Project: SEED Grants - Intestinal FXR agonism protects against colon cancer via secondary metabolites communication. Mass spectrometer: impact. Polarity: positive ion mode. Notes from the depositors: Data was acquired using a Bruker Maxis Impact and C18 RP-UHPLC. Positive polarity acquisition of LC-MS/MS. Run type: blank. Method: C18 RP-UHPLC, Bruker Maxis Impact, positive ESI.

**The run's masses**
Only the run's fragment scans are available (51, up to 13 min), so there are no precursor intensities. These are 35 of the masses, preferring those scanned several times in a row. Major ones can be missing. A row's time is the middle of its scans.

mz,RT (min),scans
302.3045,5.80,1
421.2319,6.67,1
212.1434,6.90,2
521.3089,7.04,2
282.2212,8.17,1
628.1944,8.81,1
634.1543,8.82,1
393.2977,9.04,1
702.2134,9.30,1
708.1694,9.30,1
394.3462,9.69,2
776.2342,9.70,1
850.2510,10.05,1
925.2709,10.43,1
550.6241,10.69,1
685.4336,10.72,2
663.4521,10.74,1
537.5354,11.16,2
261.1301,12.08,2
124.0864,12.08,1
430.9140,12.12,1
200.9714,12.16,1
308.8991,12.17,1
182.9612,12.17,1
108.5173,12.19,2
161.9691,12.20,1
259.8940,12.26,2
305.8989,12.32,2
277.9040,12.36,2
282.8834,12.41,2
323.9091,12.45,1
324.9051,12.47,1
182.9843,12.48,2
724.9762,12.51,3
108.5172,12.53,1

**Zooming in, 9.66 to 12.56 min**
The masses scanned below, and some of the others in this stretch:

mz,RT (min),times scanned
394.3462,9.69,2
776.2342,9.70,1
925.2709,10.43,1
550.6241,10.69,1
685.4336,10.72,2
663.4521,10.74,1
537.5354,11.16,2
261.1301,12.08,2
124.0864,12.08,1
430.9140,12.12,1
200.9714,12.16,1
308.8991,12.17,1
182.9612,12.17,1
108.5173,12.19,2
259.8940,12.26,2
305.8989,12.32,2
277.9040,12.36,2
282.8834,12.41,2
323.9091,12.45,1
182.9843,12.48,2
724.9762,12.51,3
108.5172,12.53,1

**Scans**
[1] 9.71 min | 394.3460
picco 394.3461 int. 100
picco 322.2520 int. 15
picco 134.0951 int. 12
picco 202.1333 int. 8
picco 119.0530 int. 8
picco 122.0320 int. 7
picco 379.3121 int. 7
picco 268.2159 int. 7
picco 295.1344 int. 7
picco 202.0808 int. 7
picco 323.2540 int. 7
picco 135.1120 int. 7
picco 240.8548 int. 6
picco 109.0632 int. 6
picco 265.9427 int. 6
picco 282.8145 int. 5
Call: The ion is C28H44N+. This scan alone may not settle the call.

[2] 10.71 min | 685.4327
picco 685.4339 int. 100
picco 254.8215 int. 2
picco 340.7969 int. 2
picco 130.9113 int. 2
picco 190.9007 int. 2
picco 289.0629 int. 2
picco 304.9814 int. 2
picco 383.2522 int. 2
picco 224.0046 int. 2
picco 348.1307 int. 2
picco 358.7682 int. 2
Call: Tentative composition C42H63NaO4P+. This scan alone may not settle the call.

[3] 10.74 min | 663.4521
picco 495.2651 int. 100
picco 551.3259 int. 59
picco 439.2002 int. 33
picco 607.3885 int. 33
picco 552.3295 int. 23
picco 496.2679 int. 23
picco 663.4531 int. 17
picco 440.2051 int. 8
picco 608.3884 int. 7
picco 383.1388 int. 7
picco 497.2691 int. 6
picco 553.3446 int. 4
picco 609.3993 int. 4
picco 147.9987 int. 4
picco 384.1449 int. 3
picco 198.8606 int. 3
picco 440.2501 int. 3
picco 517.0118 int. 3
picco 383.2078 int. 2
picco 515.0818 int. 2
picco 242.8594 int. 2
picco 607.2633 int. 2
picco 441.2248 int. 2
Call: [M+H]+ of Tris(2,4-di-tert-butylphenyl)phosphate (C42H63O4P); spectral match. c1c(C(C)(C)C)ccc(OP(=O)(Oc2ccc(C(C)(C)C)cc2C(C)(C)C)Oc2ccc(C(C)(C)C)cc2C(C)(C)C)c1C(C)(C)C.
Annotated peaks:
  663.4531 = C42H64O4P+ (precursor)
  607.3885 = C38H56O4P+
  551.3259 = C34H48O4P+
  495.2651 = C30H40O4P+
  439.2002 = C26H32O4P+
  383.1388 = C22H24O4P+

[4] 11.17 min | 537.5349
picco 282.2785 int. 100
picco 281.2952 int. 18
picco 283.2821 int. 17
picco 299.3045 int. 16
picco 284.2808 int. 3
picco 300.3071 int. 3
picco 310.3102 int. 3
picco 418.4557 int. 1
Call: [M+H]+ of C34H68N2O2; a weak lead is N-[2-(hexadecanoylamino)ethyl]hexadecanamide, CCCCCCCCCCCCCCCC(=O)NCCNC(=O)CCCCCCCCCCCCCCC or something close to it. (p = 0.68).
Annotated peaks:
  299.3045 = C18H39N2O+
  282.2785 = C18H36NO+
  281.2952 = C18H37N2+

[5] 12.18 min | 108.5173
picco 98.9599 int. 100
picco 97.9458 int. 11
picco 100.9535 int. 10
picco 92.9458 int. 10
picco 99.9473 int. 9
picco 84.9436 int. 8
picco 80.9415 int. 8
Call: Reads as inorganic or metal-containing ion. (p = 0.80)

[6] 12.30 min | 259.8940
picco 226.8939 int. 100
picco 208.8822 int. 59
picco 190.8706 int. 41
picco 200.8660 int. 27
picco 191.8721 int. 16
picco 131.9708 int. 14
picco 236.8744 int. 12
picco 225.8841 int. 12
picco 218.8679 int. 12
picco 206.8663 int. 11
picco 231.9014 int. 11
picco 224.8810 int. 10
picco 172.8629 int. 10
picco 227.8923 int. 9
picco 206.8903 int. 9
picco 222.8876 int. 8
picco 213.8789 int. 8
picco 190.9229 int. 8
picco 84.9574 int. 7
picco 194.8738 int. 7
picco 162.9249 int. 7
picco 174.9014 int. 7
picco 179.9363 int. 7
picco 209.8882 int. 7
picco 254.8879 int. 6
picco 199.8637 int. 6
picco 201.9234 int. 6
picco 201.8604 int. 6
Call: Reads as inorganic or metal-containing ion. (p = 0.80)

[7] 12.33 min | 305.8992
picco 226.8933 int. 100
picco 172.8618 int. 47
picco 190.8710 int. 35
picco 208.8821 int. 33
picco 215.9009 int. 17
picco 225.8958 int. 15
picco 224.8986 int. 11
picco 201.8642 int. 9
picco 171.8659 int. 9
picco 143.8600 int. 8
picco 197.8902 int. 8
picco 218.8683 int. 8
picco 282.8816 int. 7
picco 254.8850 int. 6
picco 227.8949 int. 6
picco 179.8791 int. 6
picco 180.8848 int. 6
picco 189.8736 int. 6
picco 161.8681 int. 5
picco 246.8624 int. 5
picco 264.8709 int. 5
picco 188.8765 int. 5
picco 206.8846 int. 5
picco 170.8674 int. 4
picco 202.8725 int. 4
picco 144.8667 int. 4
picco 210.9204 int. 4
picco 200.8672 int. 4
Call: Reads as inorganic or metal-containing ion. (p = 0.80)

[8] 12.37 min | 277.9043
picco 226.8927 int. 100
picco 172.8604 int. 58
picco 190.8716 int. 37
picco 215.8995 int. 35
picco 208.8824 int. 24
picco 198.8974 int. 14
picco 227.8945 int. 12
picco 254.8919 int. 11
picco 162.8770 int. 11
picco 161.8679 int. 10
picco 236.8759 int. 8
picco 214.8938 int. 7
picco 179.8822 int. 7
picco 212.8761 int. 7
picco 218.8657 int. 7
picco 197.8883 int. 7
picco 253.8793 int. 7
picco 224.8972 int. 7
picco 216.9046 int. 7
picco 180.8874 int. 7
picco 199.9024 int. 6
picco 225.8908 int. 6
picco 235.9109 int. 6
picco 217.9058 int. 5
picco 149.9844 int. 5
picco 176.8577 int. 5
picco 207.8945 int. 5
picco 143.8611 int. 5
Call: Reads as inorganic or metal-containing ion. (p = 0.80)

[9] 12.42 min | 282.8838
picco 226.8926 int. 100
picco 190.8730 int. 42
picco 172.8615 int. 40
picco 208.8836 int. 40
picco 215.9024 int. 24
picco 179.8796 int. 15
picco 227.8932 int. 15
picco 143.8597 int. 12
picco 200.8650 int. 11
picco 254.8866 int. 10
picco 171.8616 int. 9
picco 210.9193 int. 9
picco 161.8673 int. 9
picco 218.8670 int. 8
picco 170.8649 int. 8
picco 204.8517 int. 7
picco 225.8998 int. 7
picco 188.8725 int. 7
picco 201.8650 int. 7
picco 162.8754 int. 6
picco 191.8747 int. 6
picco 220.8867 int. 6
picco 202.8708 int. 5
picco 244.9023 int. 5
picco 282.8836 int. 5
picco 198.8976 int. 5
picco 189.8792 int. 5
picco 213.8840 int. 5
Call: Reads as inorganic or metal-containing ion. (p = 0.80)

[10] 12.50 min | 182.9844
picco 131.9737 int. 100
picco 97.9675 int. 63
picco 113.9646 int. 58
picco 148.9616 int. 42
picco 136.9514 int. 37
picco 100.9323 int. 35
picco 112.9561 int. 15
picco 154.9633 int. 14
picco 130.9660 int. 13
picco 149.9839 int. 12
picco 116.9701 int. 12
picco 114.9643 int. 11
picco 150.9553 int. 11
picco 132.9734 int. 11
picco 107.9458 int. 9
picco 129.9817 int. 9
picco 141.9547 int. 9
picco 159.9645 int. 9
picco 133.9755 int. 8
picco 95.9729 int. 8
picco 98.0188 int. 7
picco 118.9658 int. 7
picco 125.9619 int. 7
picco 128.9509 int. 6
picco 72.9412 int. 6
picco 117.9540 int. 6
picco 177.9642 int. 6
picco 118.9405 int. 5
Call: Reads as inorganic or metal-containing ion. (p = 0.80)

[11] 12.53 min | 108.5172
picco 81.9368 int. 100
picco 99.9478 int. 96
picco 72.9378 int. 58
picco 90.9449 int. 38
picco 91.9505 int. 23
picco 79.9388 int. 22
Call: Reads as inorganic or metal-containing ion. (p = 0.80)

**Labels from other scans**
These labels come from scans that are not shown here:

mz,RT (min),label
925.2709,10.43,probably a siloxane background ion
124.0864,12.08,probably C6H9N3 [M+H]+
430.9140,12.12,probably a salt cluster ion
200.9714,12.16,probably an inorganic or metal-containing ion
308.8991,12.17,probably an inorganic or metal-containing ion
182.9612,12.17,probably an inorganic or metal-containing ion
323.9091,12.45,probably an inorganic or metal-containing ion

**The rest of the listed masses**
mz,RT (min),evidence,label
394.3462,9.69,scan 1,probably C28H44N+
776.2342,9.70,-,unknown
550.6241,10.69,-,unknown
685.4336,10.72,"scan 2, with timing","probably [M+Na]+ of the molecule that gives 663.4521 (putatively Tris(2,4-di-tert-butylphenyl)phosphate), usually a lab contaminant"
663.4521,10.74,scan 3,"putatively Tris(2,4-di-tert-butylphenyl)phosphate, C42H63O4P [M+H]+, usually a lab contaminant"
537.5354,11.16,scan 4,"tentatively N-[2-(hexadecanoylamino)ethyl]hexadecanamide or an isomer, C34H68N2O2 [M+H]+, usually a lab contaminant"
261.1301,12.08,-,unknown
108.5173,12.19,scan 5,probably an inorganic or metal-containing ion
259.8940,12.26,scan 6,probably an inorganic or metal-containing ion
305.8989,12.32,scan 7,probably an inorganic or metal-containing ion
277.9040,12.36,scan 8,probably an inorganic or metal-containing ion
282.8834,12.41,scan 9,probably an inorganic or metal-containing ion
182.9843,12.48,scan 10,probably an inorganic or metal-containing ion
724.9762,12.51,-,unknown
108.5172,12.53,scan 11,probably an inorganic or metal-containing ion

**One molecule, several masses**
- At 10.74 min, 2 masses probably come from one molecule, putatively Tris(2,4-di-tert-butylphenyl)phosphate (C42H63O4P), usually a lab contaminant: 663.4521 [M+H]+ and 685.4336 [M+Na]+.